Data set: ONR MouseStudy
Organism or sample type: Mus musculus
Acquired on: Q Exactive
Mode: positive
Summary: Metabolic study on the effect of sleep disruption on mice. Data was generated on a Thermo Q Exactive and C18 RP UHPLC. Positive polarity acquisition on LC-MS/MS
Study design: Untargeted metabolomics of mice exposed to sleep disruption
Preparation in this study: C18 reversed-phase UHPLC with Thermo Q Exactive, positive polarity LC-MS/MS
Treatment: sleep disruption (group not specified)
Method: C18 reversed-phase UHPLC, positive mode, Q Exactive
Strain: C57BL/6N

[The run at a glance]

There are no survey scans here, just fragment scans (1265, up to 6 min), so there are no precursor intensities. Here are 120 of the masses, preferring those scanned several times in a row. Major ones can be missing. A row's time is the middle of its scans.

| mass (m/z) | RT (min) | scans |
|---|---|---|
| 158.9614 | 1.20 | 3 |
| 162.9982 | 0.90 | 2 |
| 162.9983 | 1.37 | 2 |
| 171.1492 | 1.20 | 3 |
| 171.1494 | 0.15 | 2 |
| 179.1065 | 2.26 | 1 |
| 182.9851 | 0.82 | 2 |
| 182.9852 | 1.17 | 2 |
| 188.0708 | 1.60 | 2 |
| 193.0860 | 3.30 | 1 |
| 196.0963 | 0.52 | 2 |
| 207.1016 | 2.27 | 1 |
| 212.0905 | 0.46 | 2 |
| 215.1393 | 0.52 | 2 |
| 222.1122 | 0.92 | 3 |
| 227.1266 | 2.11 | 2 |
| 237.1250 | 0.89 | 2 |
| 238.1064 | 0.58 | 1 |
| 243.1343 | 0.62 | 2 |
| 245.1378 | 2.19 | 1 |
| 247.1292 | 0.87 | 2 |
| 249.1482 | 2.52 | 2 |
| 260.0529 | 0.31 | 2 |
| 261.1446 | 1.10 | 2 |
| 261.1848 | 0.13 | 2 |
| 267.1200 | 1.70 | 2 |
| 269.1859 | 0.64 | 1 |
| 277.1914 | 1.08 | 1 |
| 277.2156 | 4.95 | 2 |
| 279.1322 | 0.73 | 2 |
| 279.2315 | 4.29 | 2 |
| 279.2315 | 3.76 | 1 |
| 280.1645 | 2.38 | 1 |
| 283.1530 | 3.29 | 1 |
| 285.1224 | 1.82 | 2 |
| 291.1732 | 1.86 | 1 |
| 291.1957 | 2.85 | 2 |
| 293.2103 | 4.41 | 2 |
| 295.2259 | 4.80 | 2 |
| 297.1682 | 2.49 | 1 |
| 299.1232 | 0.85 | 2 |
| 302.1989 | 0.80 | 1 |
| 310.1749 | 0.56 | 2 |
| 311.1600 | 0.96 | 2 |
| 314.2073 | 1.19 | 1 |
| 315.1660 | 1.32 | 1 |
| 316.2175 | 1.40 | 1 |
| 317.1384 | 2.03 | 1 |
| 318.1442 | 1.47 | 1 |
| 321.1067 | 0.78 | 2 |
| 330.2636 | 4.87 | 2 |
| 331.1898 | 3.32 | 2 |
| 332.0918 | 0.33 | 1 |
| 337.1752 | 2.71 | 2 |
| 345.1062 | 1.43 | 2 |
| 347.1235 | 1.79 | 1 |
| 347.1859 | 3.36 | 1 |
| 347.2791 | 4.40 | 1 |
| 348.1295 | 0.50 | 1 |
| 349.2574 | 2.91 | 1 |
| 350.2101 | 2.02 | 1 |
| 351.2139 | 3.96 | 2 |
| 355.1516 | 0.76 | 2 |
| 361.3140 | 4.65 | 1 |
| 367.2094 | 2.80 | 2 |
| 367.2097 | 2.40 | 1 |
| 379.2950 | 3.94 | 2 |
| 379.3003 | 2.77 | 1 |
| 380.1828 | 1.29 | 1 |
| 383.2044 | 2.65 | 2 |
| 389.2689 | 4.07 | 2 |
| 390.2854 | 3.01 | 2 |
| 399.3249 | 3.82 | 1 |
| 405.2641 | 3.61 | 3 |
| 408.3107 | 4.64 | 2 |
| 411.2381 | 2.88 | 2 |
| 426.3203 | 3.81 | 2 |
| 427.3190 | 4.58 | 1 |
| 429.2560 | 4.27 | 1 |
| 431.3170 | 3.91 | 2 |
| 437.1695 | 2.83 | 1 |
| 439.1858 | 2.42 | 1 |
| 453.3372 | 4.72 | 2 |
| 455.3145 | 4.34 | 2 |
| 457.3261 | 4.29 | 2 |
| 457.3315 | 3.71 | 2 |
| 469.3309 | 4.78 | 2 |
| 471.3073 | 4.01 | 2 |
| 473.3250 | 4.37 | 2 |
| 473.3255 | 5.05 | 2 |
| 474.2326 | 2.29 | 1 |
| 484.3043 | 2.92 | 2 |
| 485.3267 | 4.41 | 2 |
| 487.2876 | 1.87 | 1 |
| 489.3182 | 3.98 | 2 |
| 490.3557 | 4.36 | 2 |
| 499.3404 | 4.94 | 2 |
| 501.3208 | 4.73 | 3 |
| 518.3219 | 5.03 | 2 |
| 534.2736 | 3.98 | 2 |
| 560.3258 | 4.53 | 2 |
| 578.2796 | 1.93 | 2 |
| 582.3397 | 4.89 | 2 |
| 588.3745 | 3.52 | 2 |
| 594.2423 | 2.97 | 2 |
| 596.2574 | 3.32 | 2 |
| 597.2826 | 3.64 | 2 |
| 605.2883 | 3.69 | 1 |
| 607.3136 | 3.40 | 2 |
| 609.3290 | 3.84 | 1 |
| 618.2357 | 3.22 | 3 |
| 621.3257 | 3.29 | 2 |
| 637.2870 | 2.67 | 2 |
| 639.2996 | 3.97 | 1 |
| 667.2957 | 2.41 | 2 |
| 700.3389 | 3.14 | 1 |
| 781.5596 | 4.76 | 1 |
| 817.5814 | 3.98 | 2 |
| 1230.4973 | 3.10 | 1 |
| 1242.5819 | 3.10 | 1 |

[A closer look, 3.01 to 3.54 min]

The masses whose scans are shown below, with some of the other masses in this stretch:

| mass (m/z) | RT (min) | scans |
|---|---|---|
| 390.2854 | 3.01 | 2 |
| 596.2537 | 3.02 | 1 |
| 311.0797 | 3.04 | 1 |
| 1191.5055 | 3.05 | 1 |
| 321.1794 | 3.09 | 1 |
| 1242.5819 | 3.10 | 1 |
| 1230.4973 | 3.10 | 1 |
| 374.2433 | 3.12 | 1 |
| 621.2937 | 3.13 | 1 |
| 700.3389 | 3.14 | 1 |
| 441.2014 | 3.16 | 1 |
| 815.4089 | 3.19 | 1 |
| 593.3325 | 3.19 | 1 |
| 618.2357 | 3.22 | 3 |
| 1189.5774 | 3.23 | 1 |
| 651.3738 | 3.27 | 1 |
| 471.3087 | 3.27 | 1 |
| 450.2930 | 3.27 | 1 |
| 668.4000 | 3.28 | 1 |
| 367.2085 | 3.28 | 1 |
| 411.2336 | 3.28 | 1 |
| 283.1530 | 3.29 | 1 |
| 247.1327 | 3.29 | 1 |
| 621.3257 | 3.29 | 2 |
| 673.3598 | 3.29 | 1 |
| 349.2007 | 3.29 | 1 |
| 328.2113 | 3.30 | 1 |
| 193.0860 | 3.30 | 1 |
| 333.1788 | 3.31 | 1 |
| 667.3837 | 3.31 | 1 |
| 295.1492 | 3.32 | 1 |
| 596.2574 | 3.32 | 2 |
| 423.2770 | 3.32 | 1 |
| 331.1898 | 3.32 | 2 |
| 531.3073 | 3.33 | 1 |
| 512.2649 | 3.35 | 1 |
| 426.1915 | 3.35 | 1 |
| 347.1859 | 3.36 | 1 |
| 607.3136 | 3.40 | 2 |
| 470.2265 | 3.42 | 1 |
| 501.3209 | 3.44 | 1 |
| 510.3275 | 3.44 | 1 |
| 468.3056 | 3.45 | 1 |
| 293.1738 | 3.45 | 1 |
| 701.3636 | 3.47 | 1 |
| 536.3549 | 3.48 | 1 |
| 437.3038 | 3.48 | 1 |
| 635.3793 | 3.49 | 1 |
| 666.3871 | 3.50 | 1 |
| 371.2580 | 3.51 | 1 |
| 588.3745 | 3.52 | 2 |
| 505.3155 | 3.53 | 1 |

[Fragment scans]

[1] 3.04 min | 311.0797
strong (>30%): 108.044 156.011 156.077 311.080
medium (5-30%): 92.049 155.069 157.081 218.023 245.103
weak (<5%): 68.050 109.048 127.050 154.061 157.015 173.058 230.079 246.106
Level 2: Sulfadimethoxine | C12H14N4O4S | [M+H]+ | COc1cc(NS(=O)(=O)c2ccc(N)cc2)nc(OC)n1 Could also be Sulfadoxine (COc1ncnc(NS(=O)(=O)c2ccc(N)cc2)c1OC). Belongs to Benzenoids / Benzene and substituted derivatives.
Peaks: 92.049 = C6H6N+; 108.044 = C6H6NO+; 127.050 = C5H7N2O2+; 154.061 = C6H8N3O2+; 156.011 = C6H6NO2S+; 156.077 = C6H10N3O2+; 218.023 = C6H8N3O4S+; 245.103 = C12H13N4O2+; 311.080 = C12H15N4O4S+ (precursor)

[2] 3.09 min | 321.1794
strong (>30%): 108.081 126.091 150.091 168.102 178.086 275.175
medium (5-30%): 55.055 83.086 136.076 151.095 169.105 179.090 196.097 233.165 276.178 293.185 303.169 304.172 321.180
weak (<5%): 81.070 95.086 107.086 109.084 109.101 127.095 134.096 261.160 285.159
Likely formula C17H24N2O4 ([M+H]+, ion C17H25N2O4+). Estimated probability 0.92.
Peaks: 55.055 = C4H7+; 81.070 = C6H9+; 83.086 = C6H11+; 95.086 = C7H11+; 108.081 = C7H10N+; 126.091 = C7H12NO+; 134.096 = C9H12N+; 136.076 = C8H10NO+; 150.091 = C9H12NO+; 168.102 = C9H14NO2+; 178.086 = C10H12NO2+; 196.097 = C10H14NO3+; 233.165 = C14H21N2O+; 261.160 = C15H21N2O2+; 275.175 = C16H23N2O2+; 293.185 = C16H25N2O3+; 303.169 = C17H23N2O3+; 321.180 = C17H25N2O4+ (precursor)

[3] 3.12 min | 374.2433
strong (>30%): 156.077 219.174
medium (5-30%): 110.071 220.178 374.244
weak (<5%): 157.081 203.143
Likely formula C21H31N3O3 ([M+H]+, ion C21H32N3O3+). Estimated probability 0.98. Class: Carboxylic acids and derivatives.
Structure candidates for C21H31N3O3 [M+H]+, most likely first: 20% CC(C)(C)c1cc(CNC(Cc2cnc[nH]2)C(=O)O)cc(C(C)(C)C)c1O (in silico); 80% none of these
Peaks: 110.071 = C5H8N3+; 156.077 = C6H10N3O2+; 219.174 = C15H23O+; 374.244 = C21H32N3O3+ (precursor)

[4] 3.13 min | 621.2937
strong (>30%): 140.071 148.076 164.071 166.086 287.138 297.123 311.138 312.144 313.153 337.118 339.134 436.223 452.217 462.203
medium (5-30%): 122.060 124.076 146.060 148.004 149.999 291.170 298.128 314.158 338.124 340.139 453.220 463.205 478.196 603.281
Likely formula C33H40N4O8 ([M+H]+, ion C33H41N4O8+). Estimated probability 0.98. Class: Tetrapyrroles and derivatives.
Peaks: 122.060 = C7H8NO+; 124.076 = C7H10NO+; 140.071 = C7H10NO2+; 146.060 = C9H8NO+; 148.076 = C9H10NO+; 164.071 = C9H10NO2+; 166.086 = C9H12NO2+; 287.138 = C16H19N2O3+; 291.170 = C16H23N2O3+; 297.123 = C17H17N2O3+; 311.138 = C18H19N2O3+; 337.118 = C19H17N2O4+; 338.124 = C16H20NO7+; 339.134 = C19H19N2O4+; 436.223 = C25H30N3O4+; 452.217 = C25H30N3O5+; 478.196 = C26H28N3O6+; 603.281 = C33H39N4O7+

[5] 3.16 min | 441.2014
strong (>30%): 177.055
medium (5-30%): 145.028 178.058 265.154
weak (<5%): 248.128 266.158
Diferuloyl putrescine, C24H28N2O6, [M+H]+, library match (level 2). SMILES COc1cc(C=CC(=O)NCCCCNC(=O)C=Cc2ccc(O)c(OC)c2)ccc1O. Class: Benzenoids > Phenols.
Peaks: 145.028 = C9H5O2+; 177.055 = C10H9O3+ feruloyl acylium; 248.128 = C14H18NO3+ from *CCCCNC(=O)C=Cc1ccc(O)c(OC)c1; 265.154 = C14H21N2O3+ from *NCCCCNC(=O)C=Cc1ccc(O)c(OC)c1

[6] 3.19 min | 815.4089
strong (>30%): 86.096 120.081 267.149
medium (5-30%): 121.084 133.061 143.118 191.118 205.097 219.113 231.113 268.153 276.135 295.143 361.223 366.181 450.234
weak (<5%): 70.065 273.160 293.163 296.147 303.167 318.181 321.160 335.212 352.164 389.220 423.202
By mass alone: 120.081 C8H10N+, 86.096 C5H12N+. Often a marker: 120.081 (phenylalanine immonium), 86.096 (leucine or isoleucine immonium); isomers are possible. No confident formula. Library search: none.

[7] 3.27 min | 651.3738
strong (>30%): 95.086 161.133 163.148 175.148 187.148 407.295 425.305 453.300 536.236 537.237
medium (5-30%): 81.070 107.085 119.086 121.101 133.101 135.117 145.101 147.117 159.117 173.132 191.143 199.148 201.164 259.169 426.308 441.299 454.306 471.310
Losses from the precursor: C6H12O6 to 471.310. By mass alone: 173.132 C13H17+, 163.148 C12H19+, 161.133 C12H17+, 159.117 C12H15+, 147.117 C11H15+, 145.101 C11H13+, 135.117 C10H15+, 133.101 C10H13+, 119.086 C9H11+, 107.085 C8H11+, 95.086 C7H11+, 81.070 C6H9+. No confident formula. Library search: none.

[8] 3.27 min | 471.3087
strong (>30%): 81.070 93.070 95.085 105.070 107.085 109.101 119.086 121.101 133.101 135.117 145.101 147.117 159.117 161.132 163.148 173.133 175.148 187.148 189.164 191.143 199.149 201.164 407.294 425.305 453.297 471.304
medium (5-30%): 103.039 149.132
Tentative composition C29H43O5+. Another ion of the same compound would help confirm this. Estimated probability 0.64.
Peaks: 81.070 = C6H9+; 93.070 = C7H9+; 95.085 = C7H11+; 103.039 = C4H7O3+; 105.070 = C8H9+; 107.085 = C8H11+; 109.101 = C8H13+; 119.086 = C9H11+; 133.101 = C10H13+; 135.117 = C10H15+; 145.101 = C11H13+; 147.117 = C11H15+; 149.132 = C11H17+; 159.117 = C12H15+; 161.132 = C12H17+; 163.148 = C12H19+; 173.133 = C13H17+; 175.148 = C13H19+; 187.148 = C14H19+; 189.164 = C14H21+; 191.143 = C13H19O+; 199.149 = C15H19+; 201.164 = C15H21+; 407.294 = C28H39O2+; 425.305 = C28H41O3+; 453.297 = C29H41O4+

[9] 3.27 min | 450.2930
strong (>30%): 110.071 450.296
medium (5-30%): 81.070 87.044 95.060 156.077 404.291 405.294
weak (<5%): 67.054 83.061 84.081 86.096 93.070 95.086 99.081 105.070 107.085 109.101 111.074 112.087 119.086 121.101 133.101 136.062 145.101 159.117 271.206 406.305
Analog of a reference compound (CC12CCC(O)CC1CCC1C2C(O)CC2(C)C1CCC2(O)C(CO)NC(Cc1cnc[nH]1)C(=O)O); mass difference -56.0262, -C3H4O. That gives C24H39N3O5 ([M+H]+). The scaffold is a hypothesis.
Peaks: 81.070 = C6H9+; 83.061 = C4H7N2+; 93.070 = C7H9+; 95.060 = C5H7N2+; 95.086 = C7H11+; 105.070 = C8H9+; 107.085 = C8H11+; 109.101 = C8H13+; 110.071 = C5H8N3+; 112.087 = C5H10N3+; 119.086 = C9H11+; 133.101 = C10H13+; 145.101 = C11H13+; 156.077 = C6H10N3O2+; 159.117 = C12H15+; 404.291 = C23H38N3O3+; 406.305 = C23H40N3O3+; 450.296 = C24H40N3O5+ (precursor)

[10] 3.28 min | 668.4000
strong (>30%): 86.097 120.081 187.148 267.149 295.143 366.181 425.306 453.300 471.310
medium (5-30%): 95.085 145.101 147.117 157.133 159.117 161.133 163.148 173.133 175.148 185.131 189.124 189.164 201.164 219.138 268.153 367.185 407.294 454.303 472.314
Tentative composition C35H58NO11+. Estimated probability 0.57.
Peaks: 95.085 = C7H11+; 145.101 = C11H13+; 147.117 = C11H15+; 159.117 = C12H15+; 161.133 = C12H17+; 163.148 = C12H19+; 173.133 = C13H17+; 175.148 = C13H19+; 187.148 = C14H19+; 189.164 = C14H21+; 201.164 = C15H21+; 219.138 = C14H19O2+; 425.306 = C28H41O3+; 471.310 = C29H43O5+

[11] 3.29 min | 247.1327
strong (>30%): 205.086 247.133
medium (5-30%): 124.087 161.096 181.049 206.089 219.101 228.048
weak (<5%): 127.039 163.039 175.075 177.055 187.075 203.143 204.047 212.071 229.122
The ion is C15H19O3+. Estimated probability 1.00.
Peaks: 161.096 = C11H13O+; 163.039 = C9H7O3+; 205.086 = C12H13O3+; 219.101 = C13H15O3+; 247.133 = C15H19O3+ (precursor)

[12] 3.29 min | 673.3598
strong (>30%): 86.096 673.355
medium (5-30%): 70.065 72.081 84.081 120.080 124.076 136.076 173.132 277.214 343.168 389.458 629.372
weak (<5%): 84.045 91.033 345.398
Losses from the precursor: CO2 to 629.372. By mass alone: 173.132 C13H17+, 120.080 C8H10N+, 86.096 C5H12N+, 84.081 C5H10N+, 84.045 C4H6NO+, 72.081 C4H10N+, 70.065 C4H8N+. Often a marker: 86.096 (leucine or isoleucine immonium), 84.081 (lysine or pipecolate immonium), 70.065 (proline immonium); isomers are possible. Tentative formulas, best first: C41H50N2NaO5+, score 0.35. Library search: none.

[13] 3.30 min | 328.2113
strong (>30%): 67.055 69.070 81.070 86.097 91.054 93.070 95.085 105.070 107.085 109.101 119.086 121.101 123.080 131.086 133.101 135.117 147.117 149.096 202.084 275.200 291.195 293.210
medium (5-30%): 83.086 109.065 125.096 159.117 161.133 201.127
Tentative composition C17H30NO5+. Another ion of the same compound would help confirm this. Estimated probability 0.86.
Peaks: 67.055 = C5H7+; 69.070 = C5H9+; 81.070 = C6H9+; 83.086 = C6H11+; 86.097 = C5H12N+; 91.054 = C7H7+; 93.070 = C7H9+; 95.085 = C7H11+; 105.070 = C8H9+; 107.085 = C8H11+; 109.065 = C7H9O+; 109.101 = C8H13+; 119.086 = C9H11+; 123.080 = C8H11O+; 125.096 = C8H13O+; 131.086 = C10H11+; 133.101 = C10H13+; 135.117 = C10H15+; 147.117 = C11H15+; 149.096 = C10H13O+; 159.117 = C12H15+; 161.133 = C12H17+; 201.127 = C14H17O+

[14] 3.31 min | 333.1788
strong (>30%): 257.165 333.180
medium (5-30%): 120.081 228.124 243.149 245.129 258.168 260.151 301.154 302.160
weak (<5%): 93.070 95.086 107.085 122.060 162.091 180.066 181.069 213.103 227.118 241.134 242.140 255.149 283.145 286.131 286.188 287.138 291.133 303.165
Likely formula C18H24N2O4 ([M+H]+, ion C18H25N2O4+). Estimated probability 0.97.
Peaks: 120.081 = C8H10N+; 162.091 = C10H12NO+; 228.124 = C11H18NO4+; 243.149 = C15H19N2O+; 245.129 = C14H17N2O2+; 257.165 = C16H21N2O+; 301.154 = C17H21N2O3+; 333.180 = C18H25N2O4+ (precursor)

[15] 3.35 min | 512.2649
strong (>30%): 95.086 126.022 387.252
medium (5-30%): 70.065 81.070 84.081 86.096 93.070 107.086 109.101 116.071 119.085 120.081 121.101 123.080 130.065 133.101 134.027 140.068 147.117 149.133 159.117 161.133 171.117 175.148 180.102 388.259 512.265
The ion is C26H42NO7S+. Estimated probability 0.92.
Peaks: 70.065 = C4H8N+; 81.070 = C6H9+; 84.081 = C5H10N+; 86.096 = C5H12N+; 93.070 = C7H9+; 95.086 = C7H11+; 107.086 = C8H11+; 109.101 = C8H13+; 116.071 = C5H10NO2+; 119.085 = C9H11+; 120.081 = C8H10N+; 123.080 = C8H11O+; 126.022 = C2H8NO3S+; 130.065 = C9H8N+; 133.101 = C10H13+; 134.027 = C4H8NO2S+; 147.117 = C11H15+; 149.133 = C11H17+; 159.117 = C12H15+; 161.133 = C12H17+; 171.117 = C13H15+; 175.148 = C13H19+; 180.102 = C10H14NO2+; 387.252 = C24H35O4+; 512.265 = C26H42NO7S+ (precursor)

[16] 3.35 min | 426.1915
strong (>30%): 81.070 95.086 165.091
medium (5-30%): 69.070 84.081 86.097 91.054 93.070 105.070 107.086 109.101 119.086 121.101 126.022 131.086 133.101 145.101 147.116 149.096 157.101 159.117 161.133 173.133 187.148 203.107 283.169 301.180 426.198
Tentative composition C21H32NO6S+. Estimated probability 0.65.
Peaks: 69.070 = C5H9+; 81.070 = C6H9+; 84.081 = C5H10N+; 86.097 = C5H12N+; 91.054 = C7H7+; 93.070 = C7H9+; 95.086 = C7H11+; 105.070 = C8H9+; 107.086 = C8H11+; 109.101 = C8H13+; 119.086 = C9H11+; 126.022 = C2H8NO3S+; 131.086 = C10H11+; 133.101 = C10H13+; 145.101 = C11H13+; 147.116 = C11H15+; 149.096 = C10H13O+; 157.101 = C12H13+; 159.117 = C12H15+; 161.133 = C12H17+; 165.091 = C10H13O2+; 173.133 = C13H17+; 187.148 = C14H19+; 203.107 = C13H15O2+; 283.169 = C19H23O2+; 301.180 = C19H25O3+; 426.198 = C21H32NO6S+ (precursor)

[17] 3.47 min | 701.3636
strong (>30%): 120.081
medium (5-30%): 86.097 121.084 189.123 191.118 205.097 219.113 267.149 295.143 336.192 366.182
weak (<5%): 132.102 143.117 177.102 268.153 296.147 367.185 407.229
The ion is C38H49N6O7+. Estimated probability 0.98. Class: Polypeptides.
Peaks: 86.097 = C5H12N+; 120.081 = C8H10N+; 143.117 = C7H15N2O+; 189.123 = C8H17N2O3+; 191.118 = C11H15N2O+; 205.097 = C11H13N2O2+; 219.113 = C12H15N2O2+; 267.149 = C17H19N2O+; 295.143 = C18H19N2O2+; 336.192 = C17H26N3O4+; 366.182 = C21H24N3O3+

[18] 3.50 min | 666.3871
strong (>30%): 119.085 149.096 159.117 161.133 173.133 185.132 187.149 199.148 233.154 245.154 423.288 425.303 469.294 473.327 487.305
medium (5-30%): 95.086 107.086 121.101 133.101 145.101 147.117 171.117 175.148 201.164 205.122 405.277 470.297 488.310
Likely formula C35H52O11 ([M+NH4]+, ion C35H56NO11+). This scan alone may not settle the call. Estimated probability 0.72.
Peaks: 95.086 = C7H11+; 107.086 = C8H11+; 119.085 = C9H11+; 133.101 = C10H13+; 145.101 = C11H13+; 147.117 = C11H15+; 149.096 = C10H13O+; 159.117 = C12H15+; 161.133 = C12H17+; 171.117 = C13H15+; 173.133 = C13H17+; 175.148 = C13H19+; 185.132 = C14H17+; 187.149 = C14H19+; 199.148 = C15H19+; 201.164 = C15H21+; 205.122 = C13H17O2+; 233.154 = C15H21O2+; 245.154 = C16H21O2+; 423.288 = C28H39O3+; 425.303 = C28H41O3+; 469.294 = C29H41O5+; 473.327 = C29H45O5+; 487.305 = C29H43O6+

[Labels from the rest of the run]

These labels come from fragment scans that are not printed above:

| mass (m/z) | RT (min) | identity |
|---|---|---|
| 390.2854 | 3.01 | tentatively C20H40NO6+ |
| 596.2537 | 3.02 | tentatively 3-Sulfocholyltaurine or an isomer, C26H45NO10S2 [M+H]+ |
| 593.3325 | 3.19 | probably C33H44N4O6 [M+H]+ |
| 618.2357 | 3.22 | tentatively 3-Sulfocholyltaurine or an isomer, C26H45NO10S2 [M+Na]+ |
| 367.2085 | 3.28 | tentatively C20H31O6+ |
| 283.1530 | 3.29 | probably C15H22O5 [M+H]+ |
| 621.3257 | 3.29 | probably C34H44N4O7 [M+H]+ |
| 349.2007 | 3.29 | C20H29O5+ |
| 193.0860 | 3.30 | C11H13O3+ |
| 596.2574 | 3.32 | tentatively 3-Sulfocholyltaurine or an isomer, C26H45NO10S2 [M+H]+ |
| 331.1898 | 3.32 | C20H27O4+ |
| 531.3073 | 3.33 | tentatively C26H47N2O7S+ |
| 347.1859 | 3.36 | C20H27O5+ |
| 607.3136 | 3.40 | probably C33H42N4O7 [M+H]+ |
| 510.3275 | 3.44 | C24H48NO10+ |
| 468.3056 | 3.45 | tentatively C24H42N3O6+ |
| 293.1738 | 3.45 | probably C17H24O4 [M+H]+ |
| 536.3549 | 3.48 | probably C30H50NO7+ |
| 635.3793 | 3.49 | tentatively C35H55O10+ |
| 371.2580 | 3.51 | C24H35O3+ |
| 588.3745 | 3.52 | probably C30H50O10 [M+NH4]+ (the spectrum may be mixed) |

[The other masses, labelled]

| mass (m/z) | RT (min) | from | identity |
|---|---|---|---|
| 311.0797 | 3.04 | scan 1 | putatively Sulfadimethoxine or an isomer, C12H14N4O4S [M+H]+, often an added standard |
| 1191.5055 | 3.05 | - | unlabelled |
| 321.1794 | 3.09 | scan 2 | probably C17H24N2O4 [M+H]+ |
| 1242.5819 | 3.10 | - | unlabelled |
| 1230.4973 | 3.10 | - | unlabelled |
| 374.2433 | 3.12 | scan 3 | probably C21H31N3O3 [M+H]+ |
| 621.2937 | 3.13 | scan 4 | probably C33H40N4O8 [M+H]+ |
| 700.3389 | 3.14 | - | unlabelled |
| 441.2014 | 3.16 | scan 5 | putatively Diferuloyl putrescine, C24H28N2O6 [M+H]+ |
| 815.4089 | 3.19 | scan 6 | unlabelled |
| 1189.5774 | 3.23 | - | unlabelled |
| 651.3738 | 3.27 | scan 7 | unlabelled |
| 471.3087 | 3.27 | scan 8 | tentatively C29H43O5+ |
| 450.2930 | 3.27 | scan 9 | probably C24H39N3O5 [M+H]+ |
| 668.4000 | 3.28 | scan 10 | tentatively C35H58NO11+ |
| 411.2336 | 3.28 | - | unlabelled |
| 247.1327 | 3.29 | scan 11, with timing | probably [M+H-2H2O]+ of the molecule that gives 283.1530 (C15H22O5) |
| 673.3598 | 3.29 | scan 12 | unlabelled |
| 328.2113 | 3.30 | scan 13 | tentatively C17H30NO5+ |
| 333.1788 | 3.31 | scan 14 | probably C18H24N2O4 [M+H]+ |
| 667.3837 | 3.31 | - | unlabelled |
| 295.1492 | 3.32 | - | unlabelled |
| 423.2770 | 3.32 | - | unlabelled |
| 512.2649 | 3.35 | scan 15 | C26H42NO7S+ |
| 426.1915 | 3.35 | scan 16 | tentatively C21H32NO6S+ |
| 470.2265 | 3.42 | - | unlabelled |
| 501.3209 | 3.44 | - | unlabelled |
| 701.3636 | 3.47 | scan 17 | C38H49N6O7+ |
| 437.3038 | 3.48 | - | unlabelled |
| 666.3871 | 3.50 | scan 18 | probably C35H52O11 [M+NH4]+ |
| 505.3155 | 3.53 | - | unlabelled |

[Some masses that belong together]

- At 3.29 min, 2 masses probably come from one molecule, C15H22O5: 283.1530 [M+H]+ and 247.1327 [M+H-2H2O]+.